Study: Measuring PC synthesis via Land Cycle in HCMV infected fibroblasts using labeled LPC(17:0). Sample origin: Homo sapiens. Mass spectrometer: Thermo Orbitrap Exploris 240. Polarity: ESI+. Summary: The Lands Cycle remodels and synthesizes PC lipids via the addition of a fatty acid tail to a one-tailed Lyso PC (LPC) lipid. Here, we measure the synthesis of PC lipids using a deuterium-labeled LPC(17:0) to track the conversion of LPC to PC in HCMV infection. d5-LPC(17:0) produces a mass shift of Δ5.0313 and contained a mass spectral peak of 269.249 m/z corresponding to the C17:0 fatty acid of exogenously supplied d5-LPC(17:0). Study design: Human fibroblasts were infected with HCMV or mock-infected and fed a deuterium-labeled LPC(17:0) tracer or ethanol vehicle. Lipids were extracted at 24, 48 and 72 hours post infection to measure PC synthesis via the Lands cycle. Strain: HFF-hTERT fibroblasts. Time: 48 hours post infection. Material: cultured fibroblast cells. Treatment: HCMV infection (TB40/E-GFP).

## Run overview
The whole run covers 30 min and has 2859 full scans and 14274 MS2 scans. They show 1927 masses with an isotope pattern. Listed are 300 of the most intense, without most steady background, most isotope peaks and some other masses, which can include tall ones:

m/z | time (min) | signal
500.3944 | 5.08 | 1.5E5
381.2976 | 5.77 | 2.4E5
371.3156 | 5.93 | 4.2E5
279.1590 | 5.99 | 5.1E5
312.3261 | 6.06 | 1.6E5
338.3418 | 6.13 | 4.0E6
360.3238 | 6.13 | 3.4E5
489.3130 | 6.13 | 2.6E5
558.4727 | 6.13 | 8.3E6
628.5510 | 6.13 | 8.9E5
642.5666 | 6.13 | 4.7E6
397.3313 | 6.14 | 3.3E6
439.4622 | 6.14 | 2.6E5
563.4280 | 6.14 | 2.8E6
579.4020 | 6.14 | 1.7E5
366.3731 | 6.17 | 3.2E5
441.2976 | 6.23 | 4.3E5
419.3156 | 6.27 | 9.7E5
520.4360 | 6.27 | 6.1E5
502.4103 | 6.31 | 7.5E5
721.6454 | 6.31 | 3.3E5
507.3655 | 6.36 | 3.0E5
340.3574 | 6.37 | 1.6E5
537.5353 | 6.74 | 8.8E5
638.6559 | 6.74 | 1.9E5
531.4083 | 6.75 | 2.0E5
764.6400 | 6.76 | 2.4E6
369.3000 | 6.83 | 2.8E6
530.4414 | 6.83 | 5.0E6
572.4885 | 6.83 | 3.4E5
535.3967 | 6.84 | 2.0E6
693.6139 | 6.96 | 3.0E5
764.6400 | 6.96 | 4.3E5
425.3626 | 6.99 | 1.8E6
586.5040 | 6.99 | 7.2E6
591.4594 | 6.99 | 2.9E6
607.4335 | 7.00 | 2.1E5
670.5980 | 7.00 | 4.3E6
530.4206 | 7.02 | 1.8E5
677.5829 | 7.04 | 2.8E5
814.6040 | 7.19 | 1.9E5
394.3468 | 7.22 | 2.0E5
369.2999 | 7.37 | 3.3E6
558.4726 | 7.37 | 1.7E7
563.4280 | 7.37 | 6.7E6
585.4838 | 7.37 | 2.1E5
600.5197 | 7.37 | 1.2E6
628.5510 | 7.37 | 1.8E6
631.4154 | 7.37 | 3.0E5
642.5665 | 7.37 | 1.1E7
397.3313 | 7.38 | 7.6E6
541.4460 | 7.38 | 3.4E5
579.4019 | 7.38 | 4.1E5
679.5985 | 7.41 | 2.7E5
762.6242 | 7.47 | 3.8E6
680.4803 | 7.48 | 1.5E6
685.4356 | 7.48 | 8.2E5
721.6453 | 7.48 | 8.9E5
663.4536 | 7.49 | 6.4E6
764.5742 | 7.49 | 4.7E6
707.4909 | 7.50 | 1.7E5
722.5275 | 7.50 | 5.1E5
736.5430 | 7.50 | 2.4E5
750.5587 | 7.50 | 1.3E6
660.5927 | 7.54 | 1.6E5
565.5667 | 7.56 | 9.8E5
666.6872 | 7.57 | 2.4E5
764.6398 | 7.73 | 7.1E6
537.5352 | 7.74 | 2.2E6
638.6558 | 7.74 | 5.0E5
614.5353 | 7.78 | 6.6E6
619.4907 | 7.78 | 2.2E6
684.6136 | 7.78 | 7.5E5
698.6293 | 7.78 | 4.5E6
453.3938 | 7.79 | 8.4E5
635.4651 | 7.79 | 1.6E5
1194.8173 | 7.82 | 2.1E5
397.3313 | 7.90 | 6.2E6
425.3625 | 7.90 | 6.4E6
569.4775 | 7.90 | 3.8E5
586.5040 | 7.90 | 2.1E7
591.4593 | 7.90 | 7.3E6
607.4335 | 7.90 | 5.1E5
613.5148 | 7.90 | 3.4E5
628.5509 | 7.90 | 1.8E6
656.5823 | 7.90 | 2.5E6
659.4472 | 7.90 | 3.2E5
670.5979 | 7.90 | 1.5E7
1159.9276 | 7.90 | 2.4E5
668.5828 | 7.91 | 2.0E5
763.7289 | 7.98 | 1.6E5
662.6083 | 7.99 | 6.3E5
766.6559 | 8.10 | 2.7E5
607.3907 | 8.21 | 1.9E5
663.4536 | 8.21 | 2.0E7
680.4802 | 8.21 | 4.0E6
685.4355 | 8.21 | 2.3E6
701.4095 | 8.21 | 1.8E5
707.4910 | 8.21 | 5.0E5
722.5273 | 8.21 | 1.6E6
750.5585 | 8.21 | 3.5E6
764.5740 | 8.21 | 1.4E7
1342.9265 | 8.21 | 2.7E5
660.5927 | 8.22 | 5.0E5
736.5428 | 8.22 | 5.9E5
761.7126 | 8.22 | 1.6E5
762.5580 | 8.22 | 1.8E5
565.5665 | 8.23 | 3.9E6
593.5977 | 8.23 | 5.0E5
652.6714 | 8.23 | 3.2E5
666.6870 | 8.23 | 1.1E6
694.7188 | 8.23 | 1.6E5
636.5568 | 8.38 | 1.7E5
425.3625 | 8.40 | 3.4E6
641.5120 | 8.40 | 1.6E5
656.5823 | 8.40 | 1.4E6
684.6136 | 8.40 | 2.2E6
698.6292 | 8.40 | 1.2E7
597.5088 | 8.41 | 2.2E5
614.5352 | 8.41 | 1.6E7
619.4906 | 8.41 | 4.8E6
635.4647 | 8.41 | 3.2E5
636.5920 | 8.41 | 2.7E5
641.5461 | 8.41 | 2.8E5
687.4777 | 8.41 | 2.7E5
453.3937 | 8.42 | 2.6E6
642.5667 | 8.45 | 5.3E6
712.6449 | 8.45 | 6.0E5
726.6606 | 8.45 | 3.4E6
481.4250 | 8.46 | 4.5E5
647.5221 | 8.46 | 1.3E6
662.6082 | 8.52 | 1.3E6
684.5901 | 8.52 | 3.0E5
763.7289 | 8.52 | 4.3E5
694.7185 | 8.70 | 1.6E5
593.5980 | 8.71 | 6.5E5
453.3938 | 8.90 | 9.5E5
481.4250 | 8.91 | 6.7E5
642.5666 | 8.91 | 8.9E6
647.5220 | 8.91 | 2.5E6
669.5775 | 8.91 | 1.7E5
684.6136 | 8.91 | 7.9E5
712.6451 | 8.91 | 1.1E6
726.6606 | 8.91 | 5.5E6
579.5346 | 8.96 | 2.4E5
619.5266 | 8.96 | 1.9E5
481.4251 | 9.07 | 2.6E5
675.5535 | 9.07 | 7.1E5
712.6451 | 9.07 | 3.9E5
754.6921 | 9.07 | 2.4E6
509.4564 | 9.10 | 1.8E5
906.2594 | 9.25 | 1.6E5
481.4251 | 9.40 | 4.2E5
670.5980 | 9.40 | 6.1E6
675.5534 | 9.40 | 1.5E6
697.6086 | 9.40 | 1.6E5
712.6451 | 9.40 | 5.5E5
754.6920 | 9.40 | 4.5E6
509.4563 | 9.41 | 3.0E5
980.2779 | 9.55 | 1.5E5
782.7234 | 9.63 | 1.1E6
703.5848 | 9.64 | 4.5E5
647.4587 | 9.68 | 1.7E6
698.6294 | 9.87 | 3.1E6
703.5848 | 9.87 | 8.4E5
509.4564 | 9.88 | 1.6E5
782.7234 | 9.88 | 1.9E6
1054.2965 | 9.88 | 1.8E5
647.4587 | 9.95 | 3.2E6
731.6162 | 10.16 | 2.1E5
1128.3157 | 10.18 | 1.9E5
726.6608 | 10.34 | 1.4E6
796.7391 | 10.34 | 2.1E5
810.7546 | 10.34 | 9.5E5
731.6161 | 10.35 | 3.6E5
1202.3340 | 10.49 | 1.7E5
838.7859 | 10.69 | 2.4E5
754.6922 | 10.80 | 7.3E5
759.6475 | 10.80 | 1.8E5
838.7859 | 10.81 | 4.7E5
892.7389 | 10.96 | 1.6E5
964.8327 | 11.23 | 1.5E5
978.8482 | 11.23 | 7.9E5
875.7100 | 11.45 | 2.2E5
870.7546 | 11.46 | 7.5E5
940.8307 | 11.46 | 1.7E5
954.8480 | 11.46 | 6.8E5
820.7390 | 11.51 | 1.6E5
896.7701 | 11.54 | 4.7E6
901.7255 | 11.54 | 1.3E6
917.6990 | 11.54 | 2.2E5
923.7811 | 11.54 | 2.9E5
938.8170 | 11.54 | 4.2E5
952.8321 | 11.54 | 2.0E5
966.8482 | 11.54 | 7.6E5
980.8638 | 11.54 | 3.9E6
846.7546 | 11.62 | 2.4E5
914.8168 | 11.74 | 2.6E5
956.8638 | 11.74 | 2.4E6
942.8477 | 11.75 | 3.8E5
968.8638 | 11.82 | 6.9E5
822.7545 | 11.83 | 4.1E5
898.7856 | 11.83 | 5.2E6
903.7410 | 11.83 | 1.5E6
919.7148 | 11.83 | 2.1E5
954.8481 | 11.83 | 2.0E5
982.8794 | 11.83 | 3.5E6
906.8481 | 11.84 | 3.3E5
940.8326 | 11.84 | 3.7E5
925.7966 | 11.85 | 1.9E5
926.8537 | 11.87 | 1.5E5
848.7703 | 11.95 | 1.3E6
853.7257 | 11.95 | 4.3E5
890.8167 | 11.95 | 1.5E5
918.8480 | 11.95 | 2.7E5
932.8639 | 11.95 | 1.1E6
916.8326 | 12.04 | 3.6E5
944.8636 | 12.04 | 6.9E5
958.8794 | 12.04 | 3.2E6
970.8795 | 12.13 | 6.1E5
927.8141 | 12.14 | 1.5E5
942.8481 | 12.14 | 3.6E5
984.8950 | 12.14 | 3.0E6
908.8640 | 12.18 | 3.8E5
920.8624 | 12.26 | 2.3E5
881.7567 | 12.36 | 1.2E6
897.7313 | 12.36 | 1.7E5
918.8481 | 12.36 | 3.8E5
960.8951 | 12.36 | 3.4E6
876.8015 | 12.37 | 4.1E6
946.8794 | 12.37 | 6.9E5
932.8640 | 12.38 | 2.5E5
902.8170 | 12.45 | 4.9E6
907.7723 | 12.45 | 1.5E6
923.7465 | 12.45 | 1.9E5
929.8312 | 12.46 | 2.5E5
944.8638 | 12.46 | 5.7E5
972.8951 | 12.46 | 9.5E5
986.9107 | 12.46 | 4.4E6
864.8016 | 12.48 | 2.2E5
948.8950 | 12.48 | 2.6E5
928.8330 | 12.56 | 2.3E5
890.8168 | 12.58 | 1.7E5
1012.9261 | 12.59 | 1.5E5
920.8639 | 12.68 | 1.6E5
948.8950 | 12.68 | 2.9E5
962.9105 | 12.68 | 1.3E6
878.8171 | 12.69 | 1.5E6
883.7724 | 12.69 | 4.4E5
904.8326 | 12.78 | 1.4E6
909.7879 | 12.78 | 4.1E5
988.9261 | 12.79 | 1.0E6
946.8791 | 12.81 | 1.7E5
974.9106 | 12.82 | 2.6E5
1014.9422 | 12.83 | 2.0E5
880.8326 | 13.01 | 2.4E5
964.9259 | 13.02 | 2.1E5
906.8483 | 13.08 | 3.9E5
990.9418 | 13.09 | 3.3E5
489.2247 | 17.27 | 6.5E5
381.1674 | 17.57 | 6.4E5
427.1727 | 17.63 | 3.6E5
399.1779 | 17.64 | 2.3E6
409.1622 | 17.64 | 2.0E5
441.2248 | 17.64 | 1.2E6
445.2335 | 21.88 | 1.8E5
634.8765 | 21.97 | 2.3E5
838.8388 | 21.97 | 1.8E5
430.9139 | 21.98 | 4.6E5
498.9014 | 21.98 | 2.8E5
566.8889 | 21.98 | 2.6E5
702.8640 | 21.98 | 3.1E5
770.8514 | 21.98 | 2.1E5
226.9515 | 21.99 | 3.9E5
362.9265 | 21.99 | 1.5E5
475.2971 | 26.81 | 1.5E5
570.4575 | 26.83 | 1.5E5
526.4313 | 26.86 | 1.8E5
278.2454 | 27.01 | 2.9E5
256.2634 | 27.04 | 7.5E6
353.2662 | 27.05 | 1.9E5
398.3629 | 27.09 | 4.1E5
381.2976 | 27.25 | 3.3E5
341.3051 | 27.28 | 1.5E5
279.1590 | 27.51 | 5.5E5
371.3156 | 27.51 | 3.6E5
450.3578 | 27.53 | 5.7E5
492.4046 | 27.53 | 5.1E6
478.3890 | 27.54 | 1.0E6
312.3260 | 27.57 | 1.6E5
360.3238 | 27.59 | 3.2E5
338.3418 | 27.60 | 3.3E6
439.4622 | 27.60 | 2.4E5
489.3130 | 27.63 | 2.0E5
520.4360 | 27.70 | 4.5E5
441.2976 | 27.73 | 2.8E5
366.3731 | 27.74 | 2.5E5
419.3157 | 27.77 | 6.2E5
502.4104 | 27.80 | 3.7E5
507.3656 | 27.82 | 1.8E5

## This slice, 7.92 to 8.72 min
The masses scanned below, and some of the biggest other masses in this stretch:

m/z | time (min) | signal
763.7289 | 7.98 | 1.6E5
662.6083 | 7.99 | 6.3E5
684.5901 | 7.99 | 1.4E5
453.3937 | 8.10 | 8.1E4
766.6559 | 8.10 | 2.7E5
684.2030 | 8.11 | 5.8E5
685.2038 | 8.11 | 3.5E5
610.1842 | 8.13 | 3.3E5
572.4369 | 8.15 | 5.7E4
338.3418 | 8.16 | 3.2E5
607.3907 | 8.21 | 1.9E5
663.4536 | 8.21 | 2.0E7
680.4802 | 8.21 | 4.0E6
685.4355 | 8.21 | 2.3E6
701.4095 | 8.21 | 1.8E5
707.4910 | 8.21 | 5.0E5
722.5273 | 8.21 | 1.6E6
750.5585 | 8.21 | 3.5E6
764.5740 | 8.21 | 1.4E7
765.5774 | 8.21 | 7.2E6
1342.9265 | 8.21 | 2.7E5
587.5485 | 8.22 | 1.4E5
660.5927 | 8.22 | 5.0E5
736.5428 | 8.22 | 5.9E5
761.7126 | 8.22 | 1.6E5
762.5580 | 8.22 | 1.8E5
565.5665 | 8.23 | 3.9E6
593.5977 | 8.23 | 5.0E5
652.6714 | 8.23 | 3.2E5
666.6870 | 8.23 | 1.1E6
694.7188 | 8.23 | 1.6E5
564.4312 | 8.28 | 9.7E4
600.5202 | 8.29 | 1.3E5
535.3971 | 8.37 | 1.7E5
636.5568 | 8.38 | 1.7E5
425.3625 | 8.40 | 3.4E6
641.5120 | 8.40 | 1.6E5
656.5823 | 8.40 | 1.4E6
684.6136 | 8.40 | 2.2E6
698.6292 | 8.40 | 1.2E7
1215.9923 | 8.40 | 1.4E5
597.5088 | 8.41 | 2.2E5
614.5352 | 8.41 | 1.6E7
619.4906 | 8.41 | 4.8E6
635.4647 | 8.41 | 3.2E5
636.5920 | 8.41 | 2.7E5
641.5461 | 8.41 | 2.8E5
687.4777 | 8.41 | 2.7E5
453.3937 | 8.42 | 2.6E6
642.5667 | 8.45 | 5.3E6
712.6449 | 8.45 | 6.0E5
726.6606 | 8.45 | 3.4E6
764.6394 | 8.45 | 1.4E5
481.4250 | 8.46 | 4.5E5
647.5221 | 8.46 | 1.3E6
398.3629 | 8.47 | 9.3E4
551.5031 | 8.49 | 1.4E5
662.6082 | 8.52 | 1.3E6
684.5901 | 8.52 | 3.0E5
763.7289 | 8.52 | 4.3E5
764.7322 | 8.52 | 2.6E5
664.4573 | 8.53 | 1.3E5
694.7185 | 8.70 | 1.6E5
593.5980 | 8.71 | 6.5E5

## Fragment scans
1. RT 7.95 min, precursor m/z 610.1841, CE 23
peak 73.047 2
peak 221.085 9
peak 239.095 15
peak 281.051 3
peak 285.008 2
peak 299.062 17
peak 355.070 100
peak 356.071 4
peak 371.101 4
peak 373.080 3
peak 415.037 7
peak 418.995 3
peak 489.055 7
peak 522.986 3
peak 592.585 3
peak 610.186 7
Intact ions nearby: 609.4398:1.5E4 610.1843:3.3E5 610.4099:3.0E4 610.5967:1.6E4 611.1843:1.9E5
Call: Likely siloxane background ion.

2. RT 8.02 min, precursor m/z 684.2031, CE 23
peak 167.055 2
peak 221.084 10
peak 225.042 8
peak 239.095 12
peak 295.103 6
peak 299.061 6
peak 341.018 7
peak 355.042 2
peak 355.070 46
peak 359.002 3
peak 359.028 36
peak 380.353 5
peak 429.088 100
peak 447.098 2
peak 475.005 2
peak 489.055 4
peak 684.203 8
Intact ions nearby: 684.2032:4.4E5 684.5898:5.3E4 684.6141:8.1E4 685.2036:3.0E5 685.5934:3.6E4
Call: Likely siloxane background ion.

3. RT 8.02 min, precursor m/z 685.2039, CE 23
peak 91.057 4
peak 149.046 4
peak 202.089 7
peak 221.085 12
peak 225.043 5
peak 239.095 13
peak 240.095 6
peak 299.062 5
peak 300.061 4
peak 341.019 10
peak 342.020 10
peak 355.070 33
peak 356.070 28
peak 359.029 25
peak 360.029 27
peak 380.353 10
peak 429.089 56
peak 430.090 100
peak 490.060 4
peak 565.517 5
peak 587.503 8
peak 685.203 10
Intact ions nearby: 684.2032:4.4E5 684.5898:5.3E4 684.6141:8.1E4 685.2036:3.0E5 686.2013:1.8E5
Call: Likely siloxane background ion.

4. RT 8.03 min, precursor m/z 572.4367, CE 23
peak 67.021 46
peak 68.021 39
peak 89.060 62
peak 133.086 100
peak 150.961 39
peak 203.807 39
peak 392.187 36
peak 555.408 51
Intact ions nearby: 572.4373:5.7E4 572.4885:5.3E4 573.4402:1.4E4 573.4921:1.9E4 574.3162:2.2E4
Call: Tentative composition C28H62NO10+.

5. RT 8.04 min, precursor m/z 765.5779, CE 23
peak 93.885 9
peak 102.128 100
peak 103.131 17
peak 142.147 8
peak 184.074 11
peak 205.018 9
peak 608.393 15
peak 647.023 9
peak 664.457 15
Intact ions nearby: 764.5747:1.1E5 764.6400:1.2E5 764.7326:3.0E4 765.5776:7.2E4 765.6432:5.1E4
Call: Ion formula C43H83NaO7P+; adduct and structure open. This ion alone may not settle the call.

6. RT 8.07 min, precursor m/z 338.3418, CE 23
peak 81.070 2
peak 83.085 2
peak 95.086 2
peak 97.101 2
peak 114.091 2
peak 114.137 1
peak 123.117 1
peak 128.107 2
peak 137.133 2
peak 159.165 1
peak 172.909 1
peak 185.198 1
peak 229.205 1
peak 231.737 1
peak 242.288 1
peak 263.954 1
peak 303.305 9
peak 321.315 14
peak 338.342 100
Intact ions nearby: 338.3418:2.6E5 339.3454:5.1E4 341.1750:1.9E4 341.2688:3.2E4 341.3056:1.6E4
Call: Tentatively the lipid FA 22:1 amide (C22H43NO, [M+H]+).
Annotated peaks:
- 338.342: precursor
- 321.315: C22H41O+ (NH3 lost)
- 303.305: C22H39+ (H2O + NH3 lost)
- 137.133: C10H17+
- 128.107: C7H14NO+
- 123.117: C9H15+
- 114.091: C6H12NO+
- 97.101: C7H13+
- 95.086: C7H11+
- 83.085: C6H11+
- 81.070: C6H9+

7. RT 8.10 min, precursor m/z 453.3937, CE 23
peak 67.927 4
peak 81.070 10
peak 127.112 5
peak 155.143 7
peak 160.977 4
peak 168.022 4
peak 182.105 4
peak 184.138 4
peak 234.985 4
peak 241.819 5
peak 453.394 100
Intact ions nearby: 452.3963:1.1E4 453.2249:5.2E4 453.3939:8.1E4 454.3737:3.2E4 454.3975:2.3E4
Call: Tentative composition C28H53O4+. May be an in-source fragment.

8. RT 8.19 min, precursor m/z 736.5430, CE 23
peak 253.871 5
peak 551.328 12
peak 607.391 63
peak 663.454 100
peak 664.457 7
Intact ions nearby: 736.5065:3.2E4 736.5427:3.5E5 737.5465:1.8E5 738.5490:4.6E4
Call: Formula candidates: C46H75NO4P+ 0.22.

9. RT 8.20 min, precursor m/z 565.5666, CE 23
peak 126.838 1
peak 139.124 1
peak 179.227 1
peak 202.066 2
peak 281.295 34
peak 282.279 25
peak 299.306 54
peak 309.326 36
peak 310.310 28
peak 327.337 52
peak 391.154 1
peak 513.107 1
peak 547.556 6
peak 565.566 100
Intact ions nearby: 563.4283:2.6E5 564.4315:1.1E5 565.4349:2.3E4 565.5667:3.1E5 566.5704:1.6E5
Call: Ion formula C36H73N2O2+; adduct and structure open.
Annotated peaks:
- 565.566: precursor
- 547.556: C36H71N2O+ (H2O lost)
- 327.337: C20H43N2O+
- 310.310: C20H40NO+
- 309.326: C20H41N2+
- 299.306: C18H39N2O+
- 282.279: C18H36NO+
- 281.295: C18H37N2+

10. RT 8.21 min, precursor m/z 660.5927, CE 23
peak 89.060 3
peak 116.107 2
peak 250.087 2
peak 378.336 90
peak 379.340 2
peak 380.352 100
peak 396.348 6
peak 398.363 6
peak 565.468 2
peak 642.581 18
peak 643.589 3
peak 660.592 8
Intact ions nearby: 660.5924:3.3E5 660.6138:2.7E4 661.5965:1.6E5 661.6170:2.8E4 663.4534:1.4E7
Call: C42H78NO4+; most likely C42H77NO4 as [M+H]+. No structure assigned. Likely class: Fatty Acyls.
Ranked candidates for C42H77NO4 [M+H]+:
- CCCCCC=CCC=CCCCCCCCC(=O)OCC(CCN(C)C)OC(=O)CCCCCCCC=CCCCCCCCC (in silico), p=17%
- something else, p=83%
Annotated peaks:
- 660.592: precursor
- 642.581: C42H76NO3+ (H2O lost)
- 398.363: C24H48NO3+
- 396.348: C24H46NO3+
- 380.352: C24H46NO2+
- 378.336: C24H44NO2+

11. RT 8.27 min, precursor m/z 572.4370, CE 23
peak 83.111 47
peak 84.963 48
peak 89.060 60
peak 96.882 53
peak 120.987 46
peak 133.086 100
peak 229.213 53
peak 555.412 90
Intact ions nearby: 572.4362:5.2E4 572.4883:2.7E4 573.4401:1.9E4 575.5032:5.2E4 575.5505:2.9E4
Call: Tentative composition C28H62NO10+.

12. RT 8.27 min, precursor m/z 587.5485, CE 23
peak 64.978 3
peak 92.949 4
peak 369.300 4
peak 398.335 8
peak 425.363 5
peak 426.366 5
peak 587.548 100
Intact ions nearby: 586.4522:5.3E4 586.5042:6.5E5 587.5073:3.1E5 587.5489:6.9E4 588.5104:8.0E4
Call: Ion formula C36H72N2NaO2+; adduct and structure open. This ion alone may not settle the call. The spectrum may be mixed.

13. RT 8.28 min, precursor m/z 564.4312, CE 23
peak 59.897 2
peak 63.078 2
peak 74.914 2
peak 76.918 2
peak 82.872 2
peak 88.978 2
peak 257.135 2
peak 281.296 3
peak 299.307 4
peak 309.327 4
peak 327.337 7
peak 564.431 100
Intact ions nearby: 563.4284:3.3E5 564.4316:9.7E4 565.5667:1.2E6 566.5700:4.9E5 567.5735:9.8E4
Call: Tentative composition C32H60NaO6+. The selected precursor is its M+1 isotope peak.

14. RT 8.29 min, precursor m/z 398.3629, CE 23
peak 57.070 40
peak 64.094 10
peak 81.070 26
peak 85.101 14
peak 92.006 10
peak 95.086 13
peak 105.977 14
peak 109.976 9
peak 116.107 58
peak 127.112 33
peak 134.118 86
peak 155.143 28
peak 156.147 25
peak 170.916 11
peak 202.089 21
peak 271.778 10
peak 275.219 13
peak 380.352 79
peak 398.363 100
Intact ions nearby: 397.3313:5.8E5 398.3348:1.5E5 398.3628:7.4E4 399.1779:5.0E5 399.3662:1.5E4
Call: Precursor loses H2O to 380.352. Formula candidates: C24H48NO3+ 0.96. If right, neutral C24H47NO3, [M+H]+. Assuming C24H48NO3+: peaks explained: 380.352 C24H46NO2+, 155.143 C10H19O+, 134.118 C6H16NO2+, 127.112 C8H15O+, 116.107 C6H14NO+, 95.086 C7H11+, 85.101 C6H13+, 81.070 C6H9+, 57.070 C4H9+. The spectrum may be mixed.

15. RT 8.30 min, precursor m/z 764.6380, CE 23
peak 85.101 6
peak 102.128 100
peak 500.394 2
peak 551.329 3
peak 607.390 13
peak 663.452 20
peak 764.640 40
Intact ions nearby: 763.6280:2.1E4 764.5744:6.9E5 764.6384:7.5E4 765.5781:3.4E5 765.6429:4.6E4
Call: Not annotated. The spectrum may be mixed.

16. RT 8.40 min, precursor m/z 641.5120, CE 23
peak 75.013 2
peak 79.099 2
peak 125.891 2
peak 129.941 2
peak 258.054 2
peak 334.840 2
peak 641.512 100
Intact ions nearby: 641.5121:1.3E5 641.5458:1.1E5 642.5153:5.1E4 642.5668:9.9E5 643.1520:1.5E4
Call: Tentative composition C39H70NaO5+. This ion alone may not settle the call.

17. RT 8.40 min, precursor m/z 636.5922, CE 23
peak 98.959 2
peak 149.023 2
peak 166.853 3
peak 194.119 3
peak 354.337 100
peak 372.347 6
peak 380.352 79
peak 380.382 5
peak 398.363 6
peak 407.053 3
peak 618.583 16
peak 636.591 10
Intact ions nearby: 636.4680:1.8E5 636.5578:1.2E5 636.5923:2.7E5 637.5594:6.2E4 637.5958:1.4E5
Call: C40H78NO4+; most likely C40H77NO4 as [M+H]+. No structure assigned. Likely class: Fatty Acyls.
Annotated peaks:
- 636.591: precursor
- 618.583: C40H76NO3+ (H2O lost)
- 398.363: C24H48NO3+
- 380.352: C24H46NO2+
- 372.347: C22H46NO3+
- 354.337: C22H44NO2+

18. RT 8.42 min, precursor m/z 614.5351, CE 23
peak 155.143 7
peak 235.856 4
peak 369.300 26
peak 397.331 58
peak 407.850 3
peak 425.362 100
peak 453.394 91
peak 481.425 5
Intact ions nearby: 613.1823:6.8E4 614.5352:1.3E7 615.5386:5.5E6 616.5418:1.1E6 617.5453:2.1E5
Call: C36H72NO6+; most likely C36H68O6 as [M+NH4]+. No structure assigned. Likely class: Glycerolipids.
Annotated peaks:
- 481.425: C30H57O4+
- 453.394: C28H53O4+
- 425.362: C26H49O4+
- 397.331: C24H45O4+
- 369.300: C22H41O4+
- 155.143: C10H19O+

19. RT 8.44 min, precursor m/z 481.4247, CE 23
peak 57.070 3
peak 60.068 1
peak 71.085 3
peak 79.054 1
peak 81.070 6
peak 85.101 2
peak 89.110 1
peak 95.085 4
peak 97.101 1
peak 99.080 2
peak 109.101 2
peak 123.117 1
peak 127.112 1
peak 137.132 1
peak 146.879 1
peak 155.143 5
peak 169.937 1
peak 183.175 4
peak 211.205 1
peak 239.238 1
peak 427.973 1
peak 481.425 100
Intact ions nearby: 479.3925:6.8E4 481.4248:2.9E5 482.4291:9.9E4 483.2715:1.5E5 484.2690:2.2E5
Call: Ion formula C30H57O4+; adduct and structure open.
Annotated peaks:
- 481.425: precursor
- 239.238: C16H31O+
- 211.205: C14H27O+
- 183.175: C12H23O+
- 155.143: C10H19O+
- 137.132: C10H17+
- 127.112: C8H15O+
- 123.117: C9H15+
- 109.101: C8H13+
- 99.080: C6H11O+
- 97.101: C7H13+
- 95.085: C7H11+
- 85.101: C6H13+
- 81.070: C6H9+
- 79.054: C6H7+
- 71.085: C5H11+
- 57.070: C4H9+

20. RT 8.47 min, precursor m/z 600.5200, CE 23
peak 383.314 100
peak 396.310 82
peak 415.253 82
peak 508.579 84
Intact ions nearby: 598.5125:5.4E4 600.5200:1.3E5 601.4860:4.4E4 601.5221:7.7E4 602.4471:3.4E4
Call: C35H70NO6+; most likely C35H66O6 as [M+NH4]+. No structure assigned. Some main peaks are unassigned, so the spectrum may be mixed.

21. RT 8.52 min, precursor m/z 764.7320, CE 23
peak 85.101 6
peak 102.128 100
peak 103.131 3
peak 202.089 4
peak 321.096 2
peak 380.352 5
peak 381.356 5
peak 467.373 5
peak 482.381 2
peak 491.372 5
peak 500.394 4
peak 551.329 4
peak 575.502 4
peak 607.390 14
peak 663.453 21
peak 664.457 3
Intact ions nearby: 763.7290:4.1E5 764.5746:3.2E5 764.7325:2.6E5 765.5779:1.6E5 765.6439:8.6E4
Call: Not annotated. The spectrum may be mixed.

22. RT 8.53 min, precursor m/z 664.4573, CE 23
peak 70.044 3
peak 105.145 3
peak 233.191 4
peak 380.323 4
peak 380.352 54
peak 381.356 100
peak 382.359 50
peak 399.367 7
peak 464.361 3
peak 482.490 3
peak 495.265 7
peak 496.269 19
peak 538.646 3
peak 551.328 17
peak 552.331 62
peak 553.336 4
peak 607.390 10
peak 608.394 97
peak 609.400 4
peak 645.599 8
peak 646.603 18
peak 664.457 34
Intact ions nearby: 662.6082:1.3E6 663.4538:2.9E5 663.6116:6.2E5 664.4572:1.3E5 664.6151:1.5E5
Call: Ion formula C42H64O4P+; adduct and structure open. The selected precursor is its M+1 isotope peak. The spectrum may be mixed.

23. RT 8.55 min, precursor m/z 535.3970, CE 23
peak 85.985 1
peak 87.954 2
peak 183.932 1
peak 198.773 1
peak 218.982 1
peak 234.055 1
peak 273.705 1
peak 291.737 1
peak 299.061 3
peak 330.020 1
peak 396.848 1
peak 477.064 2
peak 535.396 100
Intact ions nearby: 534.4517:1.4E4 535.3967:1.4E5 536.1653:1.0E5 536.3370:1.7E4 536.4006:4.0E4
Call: Tentative composition C30H56NaO6+. This ion alone may not settle the call.

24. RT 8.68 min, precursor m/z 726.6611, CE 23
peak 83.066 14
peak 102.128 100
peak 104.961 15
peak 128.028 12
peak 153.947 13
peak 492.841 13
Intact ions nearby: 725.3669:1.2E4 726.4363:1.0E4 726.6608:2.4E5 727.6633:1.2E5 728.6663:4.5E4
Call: Tentative composition C44H88NO6+. A better scan would help confirm this.
Annotated peaks:
- 102.128: C6H16N+

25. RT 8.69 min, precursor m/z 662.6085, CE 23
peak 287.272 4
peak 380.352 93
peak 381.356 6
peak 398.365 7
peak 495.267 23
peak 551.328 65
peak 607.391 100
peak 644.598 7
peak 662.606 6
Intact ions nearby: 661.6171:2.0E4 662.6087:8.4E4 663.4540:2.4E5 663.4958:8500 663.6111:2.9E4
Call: Ion formula C42H80NO4+; adduct and structure open. Some main peaks are unassigned, so the spectrum may be mixed.

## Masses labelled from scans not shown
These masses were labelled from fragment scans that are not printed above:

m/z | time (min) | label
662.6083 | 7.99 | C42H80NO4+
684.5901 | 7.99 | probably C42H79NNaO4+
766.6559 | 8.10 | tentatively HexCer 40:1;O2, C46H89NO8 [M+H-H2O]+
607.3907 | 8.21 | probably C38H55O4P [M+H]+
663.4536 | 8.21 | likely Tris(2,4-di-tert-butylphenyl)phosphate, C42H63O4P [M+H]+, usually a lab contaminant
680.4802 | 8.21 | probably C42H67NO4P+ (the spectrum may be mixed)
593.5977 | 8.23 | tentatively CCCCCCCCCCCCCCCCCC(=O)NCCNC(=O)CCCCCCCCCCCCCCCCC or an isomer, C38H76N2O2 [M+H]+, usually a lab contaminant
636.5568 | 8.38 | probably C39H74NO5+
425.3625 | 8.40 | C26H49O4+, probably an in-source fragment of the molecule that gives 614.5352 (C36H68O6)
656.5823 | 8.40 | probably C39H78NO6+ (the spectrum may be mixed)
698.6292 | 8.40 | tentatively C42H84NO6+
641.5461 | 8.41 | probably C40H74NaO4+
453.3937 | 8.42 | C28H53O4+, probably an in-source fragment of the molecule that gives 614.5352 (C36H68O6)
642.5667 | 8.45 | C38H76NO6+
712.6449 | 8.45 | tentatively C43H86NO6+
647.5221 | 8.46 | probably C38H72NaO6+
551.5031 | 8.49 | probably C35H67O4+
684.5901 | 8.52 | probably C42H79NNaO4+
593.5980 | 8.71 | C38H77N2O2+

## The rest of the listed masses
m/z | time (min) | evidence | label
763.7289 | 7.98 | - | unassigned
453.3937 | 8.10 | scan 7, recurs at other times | tentatively C28H53O4+ (perhaps background, or a peak's tail)
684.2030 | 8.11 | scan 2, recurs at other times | probably a siloxane background ion (perhaps background, or a peak's tail)
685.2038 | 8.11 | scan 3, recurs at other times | probably a siloxane background ion (perhaps background, or a peak's tail)
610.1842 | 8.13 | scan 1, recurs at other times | probably a siloxane background ion (perhaps background, or a peak's tail)
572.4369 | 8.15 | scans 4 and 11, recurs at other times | tentatively C28H62NO10+ (perhaps background, or a peak's tail)
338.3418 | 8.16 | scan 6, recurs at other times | tentatively FA 22:1 amide, C22H43NO [M+H]+, usually a lab contaminant (perhaps background, or a peak's tail)
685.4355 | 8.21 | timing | probably [M+Na]+ of the molecule that gives 663.4536 (likely Tris(2,4-di-tert-butylphenyl)phosphate), usually a lab contaminant
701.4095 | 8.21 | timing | probably [M+K]+ of the molecule that gives 663.4536 (likely Tris(2,4-di-tert-butylphenyl)phosphate), usually a lab contaminant
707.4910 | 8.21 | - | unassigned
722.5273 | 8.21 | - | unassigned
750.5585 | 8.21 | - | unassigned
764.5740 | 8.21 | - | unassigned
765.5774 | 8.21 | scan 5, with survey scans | probably an isotope peak of 764.5740, and not the ion that its scan alone suggests
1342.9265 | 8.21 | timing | probably [2M+NH4]+ of the molecule that gives 663.4536 (likely Tris(2,4-di-tert-butylphenyl)phosphate), usually a lab contaminant
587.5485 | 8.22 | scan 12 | probably C36H72N2NaO2+ (the spectrum may be mixed)
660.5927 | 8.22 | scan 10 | probably C42H77NO4 [M+H]+
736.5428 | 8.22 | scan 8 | unassigned
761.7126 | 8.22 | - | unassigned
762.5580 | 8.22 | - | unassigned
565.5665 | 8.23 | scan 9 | C36H73N2O2+
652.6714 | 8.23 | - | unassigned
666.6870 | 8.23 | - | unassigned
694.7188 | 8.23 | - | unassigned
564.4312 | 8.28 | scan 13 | perhaps an isotope peak of C32H60NaO6+
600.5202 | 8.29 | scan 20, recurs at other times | probably C35H66O6 [M+NH4]+ (the spectrum may be mixed) (perhaps background, or a peak's tail)
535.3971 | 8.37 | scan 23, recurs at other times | tentatively C30H56NaO6+ (perhaps background, or a peak's tail)
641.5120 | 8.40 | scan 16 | tentatively C39H70NaO5+
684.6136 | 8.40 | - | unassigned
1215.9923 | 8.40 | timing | probably [2M+Na]+ of the molecule that gives 614.5352 (C36H68O6)
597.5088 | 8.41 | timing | probably [M+H]+ of the molecule that gives 614.5352 (C36H68O6)
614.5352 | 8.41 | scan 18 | probably C36H68O6 [M+NH4]+
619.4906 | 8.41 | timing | probably [M+Na]+ of the molecule that gives 614.5352 (C36H68O6)
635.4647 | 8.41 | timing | probably [M+K]+ of the molecule that gives 614.5352 (C36H68O6)
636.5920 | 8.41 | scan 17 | probably C40H77NO4 [M+H]+
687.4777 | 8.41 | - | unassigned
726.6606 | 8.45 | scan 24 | tentatively C44H88NO6+
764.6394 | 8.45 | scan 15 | unassigned
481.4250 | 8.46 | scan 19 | C30H57O4+
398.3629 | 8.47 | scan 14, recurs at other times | unassigned (perhaps background, or a peak's tail)
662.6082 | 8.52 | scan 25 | probably C42H80NO4+ (the spectrum may be mixed)
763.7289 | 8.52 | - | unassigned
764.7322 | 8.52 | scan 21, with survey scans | probably an isotope peak of 763.7289
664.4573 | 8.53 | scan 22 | perhaps an isotope peak of C42H64O4P+
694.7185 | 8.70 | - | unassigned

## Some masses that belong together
- At 8.21 min, 4 masses probably come from one molecule, likely Tris(2,4-di-tert-butylphenyl)phosphate (C42H63O4P), usually a lab contaminant: 663.4536 [M+H]+, 685.4355 [M+Na]+, 701.4095 [M+K]+ and 1342.9265 [2M+NH4]+.
- At 8.41 min, 7 masses probably come from one molecule, C36H68O6: 614.5352 [M+NH4]+, 597.5088 [M+H]+, 619.4906 [M+Na]+, 635.4647 [M+K]+, 1215.9923 [2M+Na]+, 425.3625 fragment and 453.3937 fragment.